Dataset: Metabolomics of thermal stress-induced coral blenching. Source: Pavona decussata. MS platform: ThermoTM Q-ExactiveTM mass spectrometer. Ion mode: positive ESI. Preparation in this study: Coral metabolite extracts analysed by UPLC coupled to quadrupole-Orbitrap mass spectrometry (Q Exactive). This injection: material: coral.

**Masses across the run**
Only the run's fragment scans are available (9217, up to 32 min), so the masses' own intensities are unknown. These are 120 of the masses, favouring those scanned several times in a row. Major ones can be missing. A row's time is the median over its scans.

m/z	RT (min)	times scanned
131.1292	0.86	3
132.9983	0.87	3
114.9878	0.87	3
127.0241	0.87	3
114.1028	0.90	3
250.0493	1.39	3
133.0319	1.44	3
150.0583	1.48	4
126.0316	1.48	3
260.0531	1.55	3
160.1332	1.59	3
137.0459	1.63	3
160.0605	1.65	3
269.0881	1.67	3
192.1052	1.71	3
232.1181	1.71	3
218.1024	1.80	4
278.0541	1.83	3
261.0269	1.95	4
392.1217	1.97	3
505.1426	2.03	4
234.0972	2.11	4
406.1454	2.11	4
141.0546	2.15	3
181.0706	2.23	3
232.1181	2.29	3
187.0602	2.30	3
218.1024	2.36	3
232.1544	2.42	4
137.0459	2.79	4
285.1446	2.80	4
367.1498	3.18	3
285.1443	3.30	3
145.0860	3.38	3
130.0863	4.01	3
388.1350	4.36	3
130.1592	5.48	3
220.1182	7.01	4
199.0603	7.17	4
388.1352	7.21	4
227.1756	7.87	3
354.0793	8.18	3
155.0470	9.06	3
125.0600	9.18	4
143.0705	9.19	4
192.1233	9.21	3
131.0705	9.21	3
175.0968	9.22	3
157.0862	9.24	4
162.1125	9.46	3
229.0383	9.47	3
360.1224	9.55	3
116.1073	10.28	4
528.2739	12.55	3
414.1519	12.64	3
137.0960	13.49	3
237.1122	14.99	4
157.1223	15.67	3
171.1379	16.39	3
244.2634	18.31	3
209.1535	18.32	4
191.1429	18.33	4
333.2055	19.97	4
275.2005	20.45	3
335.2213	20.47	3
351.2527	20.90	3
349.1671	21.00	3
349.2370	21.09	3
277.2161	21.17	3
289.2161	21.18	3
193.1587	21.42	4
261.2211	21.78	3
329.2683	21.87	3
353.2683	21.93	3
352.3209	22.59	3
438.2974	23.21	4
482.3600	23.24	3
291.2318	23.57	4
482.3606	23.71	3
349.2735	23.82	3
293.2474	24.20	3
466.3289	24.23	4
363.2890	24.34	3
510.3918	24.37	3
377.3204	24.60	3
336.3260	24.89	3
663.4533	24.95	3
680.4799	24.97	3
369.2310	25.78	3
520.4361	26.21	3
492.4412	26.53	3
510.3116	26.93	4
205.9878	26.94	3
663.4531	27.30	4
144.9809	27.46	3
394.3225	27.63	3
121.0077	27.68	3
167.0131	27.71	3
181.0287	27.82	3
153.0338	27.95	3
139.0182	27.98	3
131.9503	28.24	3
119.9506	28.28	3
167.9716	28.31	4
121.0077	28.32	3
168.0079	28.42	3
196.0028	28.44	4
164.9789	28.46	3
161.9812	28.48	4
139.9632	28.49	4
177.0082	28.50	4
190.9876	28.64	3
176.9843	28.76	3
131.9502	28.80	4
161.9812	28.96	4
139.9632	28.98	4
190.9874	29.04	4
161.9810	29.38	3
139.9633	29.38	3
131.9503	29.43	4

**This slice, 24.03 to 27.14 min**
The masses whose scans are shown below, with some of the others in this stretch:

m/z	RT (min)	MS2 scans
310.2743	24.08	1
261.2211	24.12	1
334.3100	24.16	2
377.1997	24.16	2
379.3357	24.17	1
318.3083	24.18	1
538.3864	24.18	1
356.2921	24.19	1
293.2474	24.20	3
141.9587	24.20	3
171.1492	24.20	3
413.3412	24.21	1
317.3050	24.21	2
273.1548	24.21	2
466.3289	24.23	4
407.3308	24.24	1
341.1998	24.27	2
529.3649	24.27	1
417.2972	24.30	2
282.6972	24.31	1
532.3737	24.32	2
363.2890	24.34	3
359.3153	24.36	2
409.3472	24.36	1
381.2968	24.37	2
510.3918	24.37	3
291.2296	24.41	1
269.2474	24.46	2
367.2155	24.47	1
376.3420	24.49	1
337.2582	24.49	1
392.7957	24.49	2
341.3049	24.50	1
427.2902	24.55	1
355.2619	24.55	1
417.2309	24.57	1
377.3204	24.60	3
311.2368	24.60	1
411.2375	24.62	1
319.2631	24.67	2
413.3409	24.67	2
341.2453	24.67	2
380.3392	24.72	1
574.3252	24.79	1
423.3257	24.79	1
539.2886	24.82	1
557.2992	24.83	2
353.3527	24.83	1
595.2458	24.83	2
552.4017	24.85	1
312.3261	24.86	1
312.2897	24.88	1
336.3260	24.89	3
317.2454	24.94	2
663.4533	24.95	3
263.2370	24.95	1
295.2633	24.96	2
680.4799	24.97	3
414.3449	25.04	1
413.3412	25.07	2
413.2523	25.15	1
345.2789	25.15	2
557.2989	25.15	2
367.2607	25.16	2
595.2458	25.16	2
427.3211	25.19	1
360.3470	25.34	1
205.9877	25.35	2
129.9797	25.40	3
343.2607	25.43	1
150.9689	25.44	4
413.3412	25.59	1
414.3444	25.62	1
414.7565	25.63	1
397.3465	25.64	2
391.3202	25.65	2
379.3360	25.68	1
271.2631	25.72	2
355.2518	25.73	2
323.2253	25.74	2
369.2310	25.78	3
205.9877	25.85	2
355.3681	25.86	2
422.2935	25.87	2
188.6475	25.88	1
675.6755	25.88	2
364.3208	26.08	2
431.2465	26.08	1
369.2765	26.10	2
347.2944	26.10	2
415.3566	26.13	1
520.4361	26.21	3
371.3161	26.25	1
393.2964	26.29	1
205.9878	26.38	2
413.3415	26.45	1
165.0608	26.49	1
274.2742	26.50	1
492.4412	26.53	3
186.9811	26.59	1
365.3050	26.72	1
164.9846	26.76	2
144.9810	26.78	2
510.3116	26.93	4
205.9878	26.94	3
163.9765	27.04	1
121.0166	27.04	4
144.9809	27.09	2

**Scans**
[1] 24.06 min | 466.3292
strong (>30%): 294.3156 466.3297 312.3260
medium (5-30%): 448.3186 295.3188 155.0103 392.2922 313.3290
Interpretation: Ion C23H49NO6P+, likely [M+H]+ of C23H48NO6P; structure open. Class: Glycerophospholipids.
Annotated peaks: 155.0103: C3H8O5P+; 294.3156: C20H40N+; 312.3260: C20H42NO+; 392.2922: C20H43NO4P+ (loss of C3H6O2); 448.3186: C23H47NO5P+ (loss of H2O); 466.3297: precursor

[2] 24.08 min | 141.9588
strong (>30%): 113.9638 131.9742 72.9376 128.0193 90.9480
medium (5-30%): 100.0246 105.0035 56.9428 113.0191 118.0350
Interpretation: Likely iron adduct ion: FeC3H4NO2+.

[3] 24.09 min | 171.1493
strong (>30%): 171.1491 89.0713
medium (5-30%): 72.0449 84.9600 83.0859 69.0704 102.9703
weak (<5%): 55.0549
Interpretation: [M+H]+ of C9H18N2O; best candidate, uncertain: 3-Cyclohexyl-1,1-dimethylurea, CN(C)C(=O)NC1CCCCC1.
Candidates for C9H18N2O [M+H]+, with the chance of each: 0.62 3-Cyclohexyl-1,1-dimethylurea, CN(C)C(=O)NC1CCCCC1; 0.38 none of these
Annotated peaks: 55.0549: C4H7+; 69.0704: C5H9+; 72.0449: C3H6NO+ (loss of C6H13N); 83.0859: C6H11+ (loss of C3H8N2O); 89.0713: C3H9N2O+ (loss of C6H10); 171.1491: precursor

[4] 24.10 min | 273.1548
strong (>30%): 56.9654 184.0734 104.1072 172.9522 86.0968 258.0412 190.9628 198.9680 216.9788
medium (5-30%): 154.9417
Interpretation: By mass alone: 104.1072 C5H14NO+, 86.0968 C5H12N+. Formula: undetermined. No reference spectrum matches.

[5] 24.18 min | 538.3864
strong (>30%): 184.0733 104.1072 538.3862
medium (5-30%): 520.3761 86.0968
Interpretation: [M+H]+ of LPC 19:0, C27H56NO7P (rule-based lipid annotation).
Annotated peaks: 86.0968: C5H12N+; 104.1072: C5H14NO+; 184.0733: C5H15NO4P+; 520.3761: C27H55NO6P+ (loss of H2O); 538.3862: precursor

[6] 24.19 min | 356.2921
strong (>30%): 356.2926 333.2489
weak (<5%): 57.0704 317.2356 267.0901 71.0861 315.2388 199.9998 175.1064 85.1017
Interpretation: Composition C22H39NNaO+; not identified further. Another ion of the same compound would help confirm this.

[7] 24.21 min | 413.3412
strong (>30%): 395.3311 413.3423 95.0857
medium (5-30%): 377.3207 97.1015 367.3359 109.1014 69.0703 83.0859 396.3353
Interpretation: Composition C28H45O2+; not identified further.
Candidates for C28H44O2 [M+H]+, with the chance of each: 0.11 1alpha-hydroxyvitamin D2, C=C1C(=CC=C2CCCC3(C)C2CCC3C(C)C=CC(C)C(C)C)CC(O)CC1O; 0.89 none of these
Annotated peaks: 69.0703: C5H9+; 83.0859: C6H11+; 95.0857: C7H11+; 97.1015: C7H13+; 109.1014: C8H13+; 367.3359: C27H43+ (loss of CH2O2); 377.3207: C28H41+ (loss of 2 H2O); 395.3311: C28H43O+ (loss of H2O); 413.3423: precursor

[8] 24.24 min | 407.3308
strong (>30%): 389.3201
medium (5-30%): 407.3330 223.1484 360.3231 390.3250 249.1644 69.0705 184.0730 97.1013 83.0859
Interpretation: Ion formula probably C29H43O+.
Annotated peaks: 69.0705: C5H9+; 83.0859: C6H11+; 97.1013: C7H13+; 223.1484: C17H19+; 249.1644: C19H21+; 389.3201: C29H41+ (loss of H2O); 407.3330: precursor

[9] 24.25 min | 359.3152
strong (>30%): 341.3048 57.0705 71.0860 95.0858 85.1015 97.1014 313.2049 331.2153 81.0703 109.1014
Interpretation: [M+H]+ of MG 18:0, C21H42O4; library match, given at the level the spectrum supports.
Annotated peaks: 57.0705: C4H9+; 71.0860: C5H11+; 81.0703: C6H9+; 85.1015: C6H13+; 95.0858: C7H11+; 97.1014: C7H13+; 109.1014: C8H13+; 341.3048: C21H41O3+ (loss of H2O)

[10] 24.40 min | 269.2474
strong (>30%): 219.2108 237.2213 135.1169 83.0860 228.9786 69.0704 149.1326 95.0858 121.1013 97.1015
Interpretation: Composition C17H33O2+; not identified further.
Candidates for C17H34O3 [M+H-H2O]+, with the chance of each: 0.07 methyl 7-hydroxyhexadecanoate, CCCCCCCCCC(O)CCCCCC(=O)OC; 0.07 methyl 10-hydroxyhexadecanoate, CCCCCCC(O)CCCCCCCCC(=O)OC; 0.06 methyl 8-hydroxyhexadecanoate, CCCCCCCCC(O)CCCCCCC(=O)OC; 0.05 methyl 6-hydroxyhexadecanoate, CCCCCCCCCCC(O)CCCCC(=O)OC; 0.03 methyl 9-hydroxyhexadecanoate, CCCCCCCC(O)CCCCCCCC(=O)OC; 0.72 none of these
Annotated peaks: 69.0704: C5H9+; 83.0860: C6H11+; 95.0858: C7H11+; 97.1015: C7H13+; 121.1013: C9H13+; 135.1169: C10H15+; 219.2108: C16H27+; 237.2213: C16H29O+ (loss of CH4O)

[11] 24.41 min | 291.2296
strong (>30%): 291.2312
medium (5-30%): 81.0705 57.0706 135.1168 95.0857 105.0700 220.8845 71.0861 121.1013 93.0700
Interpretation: Tentatively the lipid FA 16:1 methyl ester (C17H32O2, [M+Na]+). Another ion of the same compound would help confirm this.
Annotated peaks: 57.0706: C4H9+; 71.0861: C5H11+; 81.0705: C6H9+; 93.0700: C7H9+; 95.0857: C7H11+; 105.0700: C8H9+; 121.1013: C9H13+; 135.1168: C10H15+; 291.2312: precursor

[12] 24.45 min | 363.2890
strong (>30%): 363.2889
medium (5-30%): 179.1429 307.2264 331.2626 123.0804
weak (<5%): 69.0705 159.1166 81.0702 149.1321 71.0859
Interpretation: Composition C23H39O3+; not identified further.
Annotated peaks: 69.0705: C5H9+; 71.0859: C5H11+; 81.0702: C6H9+; 123.0804: C8H11O+; 149.1321: C11H17+; 159.1166: C12H15+; 179.1429: C12H19O+; 307.2264: C19H31O3+ (loss of C4H8); 331.2626: C22H35O2+ (loss of CH4O); 363.2889: precursor

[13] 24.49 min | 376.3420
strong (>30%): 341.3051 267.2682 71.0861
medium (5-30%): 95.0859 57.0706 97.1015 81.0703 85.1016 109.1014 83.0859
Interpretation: Tentative: MG 18:0 (C21H42O4, [M+NH4]+).
Annotated peaks: 71.0861: C5H11+; 81.0703: C6H9+; 83.0859: C6H11+; 85.1016: C6H13+; 95.0859: C7H11+; 97.1015: C7H13+; 109.1014: C8H13+; 267.2682: C18H35O+; 341.3051: C21H41O3+ (loss of H2O + NH3)

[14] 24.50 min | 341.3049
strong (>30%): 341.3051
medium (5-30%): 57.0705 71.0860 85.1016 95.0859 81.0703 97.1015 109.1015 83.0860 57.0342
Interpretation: Appears at about the same time as scan 13, and together they fit one molecule, C21H42O4, as [M+NH4]+ there and [M+H-H2O]+ here. That would make the ion C21H41O3+.
Annotated peaks: 57.0342: C3H5O+; 57.0705: C4H9+; 71.0860: C5H11+; 81.0703: C6H9+; 83.0860: C6H11+; 85.1016: C6H13+; 95.0859: C7H11+; 97.1015: C7H13+; 109.1015: C8H13+; 341.3051: precursor

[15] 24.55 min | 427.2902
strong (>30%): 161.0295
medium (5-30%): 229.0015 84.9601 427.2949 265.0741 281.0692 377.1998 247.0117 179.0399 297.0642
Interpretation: Formula: undetermined. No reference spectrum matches.

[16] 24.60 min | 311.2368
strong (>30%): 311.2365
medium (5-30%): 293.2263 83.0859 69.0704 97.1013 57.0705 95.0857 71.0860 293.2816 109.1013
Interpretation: Ion formula probably C22H31O+.
Annotated peaks: 57.0705: C4H9+; 69.0704: C5H9+; 71.0860: C5H11+; 83.0859: C6H11+; 95.0857: C7H11+; 97.1013: C7H13+; 109.1013: C8H13+; 293.2263: C22H29+ (loss of H2O); 311.2365: precursor

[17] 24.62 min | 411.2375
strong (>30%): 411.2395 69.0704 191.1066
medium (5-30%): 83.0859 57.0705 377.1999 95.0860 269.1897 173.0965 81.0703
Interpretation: Best formula C22H34O7 as [M+H]+; not identified further.
Annotated peaks: 57.0705: C4H9+; 69.0704: C5H9+; 81.0703: C6H9+; 83.0859: C6H11+; 95.0860: C7H11+; 173.0965: C12H13O+; 191.1066: C12H15O2+; 269.1897: C19H25O+; 411.2395: precursor

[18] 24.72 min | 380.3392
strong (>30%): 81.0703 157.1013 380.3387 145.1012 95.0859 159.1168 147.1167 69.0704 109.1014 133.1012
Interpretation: By mass alone: 159.1168 C12H15+, 157.1013 C12H13+, 147.1167 C11H15+, 145.1012 C11H13+, 133.1012 C10H13+, 109.1014 C8H13+, 95.0859 C7H11+, 81.0703 C6H9+, 69.0704 C5H9+. Formula: undetermined. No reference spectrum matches.

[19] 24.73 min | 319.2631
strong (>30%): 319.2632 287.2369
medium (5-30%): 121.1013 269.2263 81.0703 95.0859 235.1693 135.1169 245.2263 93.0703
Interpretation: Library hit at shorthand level: FA 20:4 methyl ester | C21H34O2 | [M+H]+.
Annotated peaks: 93.0703: C7H9+; 95.0859: C7H11+; 121.1013: C9H13+; 135.1169: C10H15+; 235.1693: C15H23O2+ (loss of C6H12); 245.2263: C18H29+ (loss of C3H6O2); 269.2263: C20H29+; 287.2369: C20H31O+ (loss of CH4O); 319.2632: precursor

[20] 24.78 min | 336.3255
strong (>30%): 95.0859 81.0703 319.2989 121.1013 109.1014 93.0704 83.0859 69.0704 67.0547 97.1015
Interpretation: Ion formula probably C22H42NO+.
Annotated peaks: 67.0547: C5H7+; 69.0704: C5H9+; 81.0703: C6H9+; 83.0859: C6H11+; 93.0704: C7H9+; 95.0859: C7H11+; 97.1015: C7H13+; 109.1014: C8H13+; 121.1013: C9H13+

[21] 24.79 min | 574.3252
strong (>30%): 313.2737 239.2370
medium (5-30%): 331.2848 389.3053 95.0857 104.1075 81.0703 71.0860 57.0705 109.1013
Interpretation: Tentatively the lipid SQMG 16:0 (C25H48O11S, [M+NH4]+).
Annotated peaks: 57.0705: C4H9+; 71.0860: C5H11+; 81.0703: C6H9+; 95.0857: C7H11+; 109.1013: C8H13+; 239.2370: C16H31O+; 313.2737: C19H37O3+; 331.2848: C19H39O4+

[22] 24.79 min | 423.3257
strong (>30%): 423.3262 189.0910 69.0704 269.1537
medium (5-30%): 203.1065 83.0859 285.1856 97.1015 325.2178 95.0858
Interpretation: Ion C29H43O2+, likely [M+H]+ of C29H42O2; structure open. Class: Steroids and steroid derivatives.
Annotated peaks: 69.0704: C5H9+; 83.0859: C6H11+; 95.0858: C7H11+; 97.1015: C7H13+; 189.0910: C12H13O2+; 203.1065: C13H15O2+; 269.1537: C18H21O2+; 285.1856: C19H25O2+; 325.2178: C22H29O2+ (loss of C7H14); 423.3262: precursor

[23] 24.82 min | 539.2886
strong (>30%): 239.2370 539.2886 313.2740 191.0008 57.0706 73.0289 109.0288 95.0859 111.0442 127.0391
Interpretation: Appears at about the same time as scan 21, and together they fit one molecule, C25H48O11S, as [M+NH4]+ there and [M+H-H2O]+ here. The ion is then C25H47O10S+.
Annotated peaks: 57.0706: C4H9+; 73.0289: C3H5O2+; 95.0859: C7H11+; 109.0288: C6H5O2+; 111.0442: C6H7O2+; 127.0391: C6H7O3+; 191.0008: C6H7O5S+; 239.2370: C16H31O+; 313.2740: C19H37O3+; 539.2886: precursor

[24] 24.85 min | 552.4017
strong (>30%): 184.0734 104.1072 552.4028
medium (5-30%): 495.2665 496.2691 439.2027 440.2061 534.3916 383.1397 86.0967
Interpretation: [M+H]+ of LPC 20:0, C28H58NO7P (rule-based lipid annotation).
Annotated peaks: 86.0967: C5H12N+; 104.1072: C5H14NO+; 184.0734: C5H15NO4P+; 534.3916: C28H57NO6P+ (loss of H2O); 552.4028: precursor

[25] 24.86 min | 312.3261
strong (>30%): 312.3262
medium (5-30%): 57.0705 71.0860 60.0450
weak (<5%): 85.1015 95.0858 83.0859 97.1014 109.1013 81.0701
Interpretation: Ion formula probably C20H42NO+. This spectrum alone may not be enough to confirm it.
Annotated peaks: 57.0705: C4H9+; 60.0450: C2H6NO+; 71.0860: C5H11+; 81.0701: C6H9+; 83.0859: C6H11+; 85.1015: C6H13+; 95.0858: C7H11+; 97.1014: C7H13+; 109.1013: C8H13+; 312.3262: precursor

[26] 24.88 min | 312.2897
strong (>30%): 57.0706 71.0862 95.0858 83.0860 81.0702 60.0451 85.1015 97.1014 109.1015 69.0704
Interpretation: Composition C19H38NO2+; not identified further.
Annotated peaks: 57.0706: C4H9+; 60.0451: C2H6NO+; 69.0704: C5H9+; 71.0862: C5H11+; 81.0702: C6H9+; 83.0860: C6H11+; 85.1015: C6H13+; 95.0858: C7H11+; 97.1014: C7H13+; 109.1015: C8H13+

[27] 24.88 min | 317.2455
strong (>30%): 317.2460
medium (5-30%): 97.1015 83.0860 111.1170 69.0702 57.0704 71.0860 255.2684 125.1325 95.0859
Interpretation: Composition C19H34NaO2+; not identified further. Another ion of the same compound would help confirm this.
Annotated peaks: 57.0704: C4H9+; 69.0702: C5H9+; 71.0860: C5H11+; 83.0860: C6H11+; 95.0859: C7H11+; 97.1015: C7H13+; 111.1170: C8H15+; 125.1325: C9H17+; 317.2460: precursor

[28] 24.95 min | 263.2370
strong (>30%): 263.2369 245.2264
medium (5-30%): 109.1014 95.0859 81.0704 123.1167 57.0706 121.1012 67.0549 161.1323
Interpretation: Composition C18H31O+; not identified further. May be an in-source fragment.
Annotated peaks: 57.0706: C4H9+; 67.0549: C5H7+; 81.0704: C6H9+; 95.0859: C7H11+; 109.1014: C8H13+; 121.1012: C9H13+; 123.1167: C9H15+; 161.1323: C12H17+; 245.2264: C18H29+ (loss of H2O); 263.2369: precursor

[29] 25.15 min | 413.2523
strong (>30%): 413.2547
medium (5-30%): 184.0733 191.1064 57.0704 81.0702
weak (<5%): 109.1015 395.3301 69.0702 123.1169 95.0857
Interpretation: Tentative formulas, best first: C22H37O7+, score 0.67. If right, neutral C22H36O7, [M+H]+. If C22H37O7+: assigned ions: 191.1064 C12H15O2+, 123.1169 C9H15+, 109.1015 C8H13+, 95.0857 C7H11+, 81.0702 C6H9+, 69.0702 C5H9+, 57.0704 C4H9+. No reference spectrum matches.

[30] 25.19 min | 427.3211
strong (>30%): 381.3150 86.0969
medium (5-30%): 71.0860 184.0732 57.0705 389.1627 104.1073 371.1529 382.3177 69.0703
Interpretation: By mass alone: 104.1073 C5H14NO+, 86.0969 C5H12N+, 71.0860 C5H11+, 69.0703 C5H9+, 57.0705 C4H9+. Formula: undetermined. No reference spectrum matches.

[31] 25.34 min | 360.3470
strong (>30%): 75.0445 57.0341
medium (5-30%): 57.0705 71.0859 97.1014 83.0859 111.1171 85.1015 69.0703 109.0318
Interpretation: Composition C21H46NO3+; not identified further.
Annotated peaks: 57.0341: C3H5O+; 57.0705: C4H9+; 69.0703: C5H9+; 71.0859: C5H11+; 75.0445: C3H7O2+; 83.0859: C6H11+; 85.1015: C6H13+; 97.1014: C7H13+; 111.1171: C8H15+

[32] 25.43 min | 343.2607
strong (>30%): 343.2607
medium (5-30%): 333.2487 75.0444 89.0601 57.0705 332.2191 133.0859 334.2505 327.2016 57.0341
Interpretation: Composition C21H36NaO2+; not identified further. Another ion of the same compound would help confirm this.

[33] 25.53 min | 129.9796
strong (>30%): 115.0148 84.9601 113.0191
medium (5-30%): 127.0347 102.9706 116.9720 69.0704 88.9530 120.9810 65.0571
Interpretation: Formula: undetermined. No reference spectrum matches.

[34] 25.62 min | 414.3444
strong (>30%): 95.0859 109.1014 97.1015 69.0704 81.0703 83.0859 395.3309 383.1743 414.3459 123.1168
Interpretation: By mass alone: 123.1168 C9H15+, 109.1014 C8H13+, 97.1015 C7H13+, 95.0859 C7H11+, 83.0859 C6H11+, 81.0703 C6H9+, 69.0704 C5H9+. Formula: undetermined. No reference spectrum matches.

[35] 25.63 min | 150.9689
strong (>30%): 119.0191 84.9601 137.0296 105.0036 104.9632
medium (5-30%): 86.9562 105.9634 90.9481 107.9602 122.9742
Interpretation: Mass differences fit CO to 122.9742, CH2O2 to 104.9632, C2H4O2 to 90.9481. Formula: undetermined. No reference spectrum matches.

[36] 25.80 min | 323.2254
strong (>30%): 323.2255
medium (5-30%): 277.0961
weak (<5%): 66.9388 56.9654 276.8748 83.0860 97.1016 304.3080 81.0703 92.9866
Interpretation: By mass alone: 97.1016 C7H13+, 83.0860 C6H11+, 81.0703 C6H9+. Formula: undetermined. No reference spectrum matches.

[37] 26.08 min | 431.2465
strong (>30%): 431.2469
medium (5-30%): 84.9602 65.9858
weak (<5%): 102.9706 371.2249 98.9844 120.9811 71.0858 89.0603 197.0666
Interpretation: By mass alone: 89.0603 C4H9O2+, 71.0858 C5H11+. Formula: undetermined. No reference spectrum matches.

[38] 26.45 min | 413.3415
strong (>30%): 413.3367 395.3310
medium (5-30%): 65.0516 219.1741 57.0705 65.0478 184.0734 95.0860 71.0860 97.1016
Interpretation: Mass differences fit H2O to 395.3310. By mass alone: 97.1016 C7H13+, 95.0860 C7H11+, 71.0860 C5H11+, 57.0705 C4H9+. Formula: undetermined. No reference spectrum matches.

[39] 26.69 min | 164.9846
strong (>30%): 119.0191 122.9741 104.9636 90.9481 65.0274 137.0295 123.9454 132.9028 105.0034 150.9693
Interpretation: Likely inorganic or metal-containing ion.

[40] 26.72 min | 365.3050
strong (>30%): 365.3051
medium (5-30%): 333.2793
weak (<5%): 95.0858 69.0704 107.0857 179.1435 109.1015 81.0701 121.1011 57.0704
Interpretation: [M+H]+ of C23H40O3; a weak lead is CCCCCc1oc(CCCCCCCCCCC(=O)OC)c(C)c1C or something close to it.
Candidates for C23H40O3 [M+H]+, with the chance of each: 0.41 CCCCCc1oc(CCCCCCCCCCC(=O)OC)c(C)c1C; 0.59 none of these
Annotated peaks: 57.0704: C4H9+; 69.0704: C5H9+; 81.0701: C6H9+; 95.0858: C7H11+; 107.0857: C8H11+; 109.1015: C8H13+; 121.1011: C9H13+; 179.1435: C12H19O+; 333.2793: C22H37O2+ (loss of CH4O); 365.3051: precursor

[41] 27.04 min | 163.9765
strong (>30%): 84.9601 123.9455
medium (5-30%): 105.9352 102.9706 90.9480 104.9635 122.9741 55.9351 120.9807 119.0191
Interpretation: Likely inorganic or metal-containing ion.

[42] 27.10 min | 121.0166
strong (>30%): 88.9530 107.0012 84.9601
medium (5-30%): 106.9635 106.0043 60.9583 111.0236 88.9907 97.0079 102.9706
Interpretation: Mass differences fit CH4O to 88.9907. Formula: undetermined. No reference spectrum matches.

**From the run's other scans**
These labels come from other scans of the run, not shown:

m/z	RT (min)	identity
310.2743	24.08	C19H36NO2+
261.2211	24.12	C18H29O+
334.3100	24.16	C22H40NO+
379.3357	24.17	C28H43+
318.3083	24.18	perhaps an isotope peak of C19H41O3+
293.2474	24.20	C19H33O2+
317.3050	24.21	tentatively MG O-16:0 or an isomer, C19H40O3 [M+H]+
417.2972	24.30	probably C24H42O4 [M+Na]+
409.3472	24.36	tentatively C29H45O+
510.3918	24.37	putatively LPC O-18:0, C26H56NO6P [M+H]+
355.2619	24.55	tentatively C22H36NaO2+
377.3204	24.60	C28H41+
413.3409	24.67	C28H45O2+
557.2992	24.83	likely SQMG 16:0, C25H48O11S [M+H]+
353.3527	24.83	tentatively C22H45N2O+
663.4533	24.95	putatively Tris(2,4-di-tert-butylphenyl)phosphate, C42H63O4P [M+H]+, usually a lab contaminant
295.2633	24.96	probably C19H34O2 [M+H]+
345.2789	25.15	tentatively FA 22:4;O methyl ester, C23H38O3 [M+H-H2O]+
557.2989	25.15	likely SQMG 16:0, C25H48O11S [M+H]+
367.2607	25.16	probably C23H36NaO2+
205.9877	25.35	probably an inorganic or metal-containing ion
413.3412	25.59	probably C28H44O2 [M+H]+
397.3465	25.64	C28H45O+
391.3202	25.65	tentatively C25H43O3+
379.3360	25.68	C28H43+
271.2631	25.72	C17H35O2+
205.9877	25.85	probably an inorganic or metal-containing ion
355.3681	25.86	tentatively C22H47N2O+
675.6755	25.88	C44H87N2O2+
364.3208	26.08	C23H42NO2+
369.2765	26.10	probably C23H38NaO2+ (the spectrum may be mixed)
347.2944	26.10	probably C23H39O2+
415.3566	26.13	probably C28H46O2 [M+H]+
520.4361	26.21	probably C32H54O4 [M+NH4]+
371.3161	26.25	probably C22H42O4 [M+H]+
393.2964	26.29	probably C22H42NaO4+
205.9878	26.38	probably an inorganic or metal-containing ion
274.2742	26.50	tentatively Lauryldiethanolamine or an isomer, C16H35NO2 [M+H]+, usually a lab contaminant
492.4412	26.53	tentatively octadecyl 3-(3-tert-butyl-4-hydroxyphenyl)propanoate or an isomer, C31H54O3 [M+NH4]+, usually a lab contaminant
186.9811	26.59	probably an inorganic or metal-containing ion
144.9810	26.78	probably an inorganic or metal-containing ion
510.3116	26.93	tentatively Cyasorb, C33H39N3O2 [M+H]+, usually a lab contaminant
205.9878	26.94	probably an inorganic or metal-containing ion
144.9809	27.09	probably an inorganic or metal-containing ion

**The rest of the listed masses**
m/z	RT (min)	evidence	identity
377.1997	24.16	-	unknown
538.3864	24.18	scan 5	LPC 19:0, C27H56NO7P [M+H]+
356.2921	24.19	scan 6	probably C22H39NNaO+
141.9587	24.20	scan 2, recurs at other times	probably an iron adduct ion (perhaps background, or a peak's tail)
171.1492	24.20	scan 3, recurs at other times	tentatively 3-Cyclohexyl-1,1-dimethylurea, C9H18N2O [M+H]+ (perhaps background, or a peak's tail)
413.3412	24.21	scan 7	C28H45O2+
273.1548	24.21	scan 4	unknown
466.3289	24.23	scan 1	probably C23H48NO6P [M+H]+
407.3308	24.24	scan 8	tentatively C29H43O+
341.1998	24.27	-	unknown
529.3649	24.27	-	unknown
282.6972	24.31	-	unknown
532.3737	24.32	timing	probably [M+Na]+ of the molecule that gives 510.3918 (putatively LPC O-18:0)
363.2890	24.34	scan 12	C23H39O3+
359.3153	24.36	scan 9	putatively MG 18:0, C21H42O4 [M+H]+
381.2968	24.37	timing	probably [M+Na]+ of the molecule that gives 359.3153 (putatively MG 18:0)
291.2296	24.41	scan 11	tentatively FA 16:1 methyl ester, C17H32O2 [M+Na]+
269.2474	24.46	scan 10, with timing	probably [M+H]+ of the molecule that gives 291.2296 (tentatively FA 16:1 methyl ester)
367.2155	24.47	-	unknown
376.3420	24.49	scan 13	tentatively MG 18:0 or an isomer, C21H42O4 [M+NH4]+
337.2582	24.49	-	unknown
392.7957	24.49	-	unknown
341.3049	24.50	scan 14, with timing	probably [M+H-H2O]+ of the molecule that gives 376.3420 (tentatively MG 18:0 or an isomer)
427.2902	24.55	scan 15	unknown
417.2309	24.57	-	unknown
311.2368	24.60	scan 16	tentatively C22H31O+
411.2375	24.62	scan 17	probably C22H34O7 [M+H]+
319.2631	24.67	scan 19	putatively FA 20:4 methyl ester, C21H34O2 [M+H]+
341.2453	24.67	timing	probably [M+Na]+ of the molecule that gives 319.2631 (putatively FA 20:4 methyl ester)
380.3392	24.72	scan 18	unknown
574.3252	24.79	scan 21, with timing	probably [M+NH4]+ of the molecule that gives 557.2992 (likely SQMG 16:0)
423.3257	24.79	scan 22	probably C29H42O2 [M+H]+
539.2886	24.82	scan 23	tentatively C25H47O10S+
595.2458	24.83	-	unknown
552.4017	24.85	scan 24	LPC 20:0, C28H58NO7P [M+H]+
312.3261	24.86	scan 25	tentatively C20H42NO+
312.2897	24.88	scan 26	C19H38NO2+
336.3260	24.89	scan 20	tentatively C22H42NO+
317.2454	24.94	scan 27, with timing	probably [M+Na]+ of the molecule that gives 295.2633 (C19H34O2)
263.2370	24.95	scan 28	C18H31O+
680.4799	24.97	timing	probably [M+NH4]+ of the molecule that gives 663.4533 (putatively Tris(2,4-di-tert-butylphenyl)phosphate), usually a lab contaminant
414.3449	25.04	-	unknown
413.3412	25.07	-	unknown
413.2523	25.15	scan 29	unknown
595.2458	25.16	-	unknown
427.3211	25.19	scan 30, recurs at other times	unknown (perhaps background, or a peak's tail)
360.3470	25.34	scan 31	C21H46NO3+
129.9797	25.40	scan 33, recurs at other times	unknown (perhaps background, or a peak's tail)
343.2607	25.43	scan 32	probably C21H36NaO2+
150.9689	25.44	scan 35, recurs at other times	unknown (perhaps background, or a peak's tail)
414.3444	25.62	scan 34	unknown
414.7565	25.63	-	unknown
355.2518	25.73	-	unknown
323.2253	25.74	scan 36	unknown
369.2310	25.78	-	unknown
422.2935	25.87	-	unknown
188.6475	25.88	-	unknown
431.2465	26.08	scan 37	unknown
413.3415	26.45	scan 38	unknown
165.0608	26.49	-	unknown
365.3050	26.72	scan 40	tentatively CCCCCc1oc(CCCCCCCCCCC(=O)OC)c(C)c1C or an isomer, C23H40O3 [M+H]+
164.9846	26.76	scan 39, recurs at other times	probably an inorganic or metal-containing ion (perhaps background, or a peak's tail)
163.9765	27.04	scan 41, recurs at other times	probably an inorganic or metal-containing ion (perhaps background, or a peak's tail)
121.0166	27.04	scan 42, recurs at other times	unknown (perhaps background, or a peak's tail)

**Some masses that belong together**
- At 24.36 min, 2 masses probably come from one molecule, putatively MG 18:0 (C21H42O4): 359.3153 [M+H]+ and 381.2968 [M+Na]+.
- At 24.37 min, 2 masses probably come from one molecule, putatively LPC O-18:0 (C26H56NO6P): 510.3918 [M+H]+ and 532.3737 [M+Na]+.
- At 24.41 min, 2 masses probably come from one molecule, tentatively FA 16:1 methyl ester (C17H32O2): 291.2296 [M+Na]+ and 269.2474 [M+H]+.
- At 24.49 min, 2 masses probably come from one molecule, tentatively MG 18:0 or an isomer (C21H42O4): 376.3420 [M+NH4]+ and 341.3049 [M+H-H2O]+.
- At 24.67 min, 2 masses probably come from one molecule, putatively FA 20:4 methyl ester (C21H34O2): 319.2631 [M+H]+ and 341.2453 [M+Na]+.
- At 24.83 min, 2 masses probably come from one molecule, likely SQMG 16:0 (C25H48O11S): 557.2992 [M+H]+ and 574.3252 [M+NH4]+.
- At 24.95 min, 2 masses probably come from one molecule, putatively Tris(2,4-di-tert-butylphenyl)phosphate (C42H63O4P), usually a lab contaminant: 663.4533 [M+H]+ and 680.4799 [M+NH4]+.
- At 24.96 min, 2 masses probably come from one molecule, C19H34O2: 295.2633 [M+H]+ and 317.2454 [M+Na]+.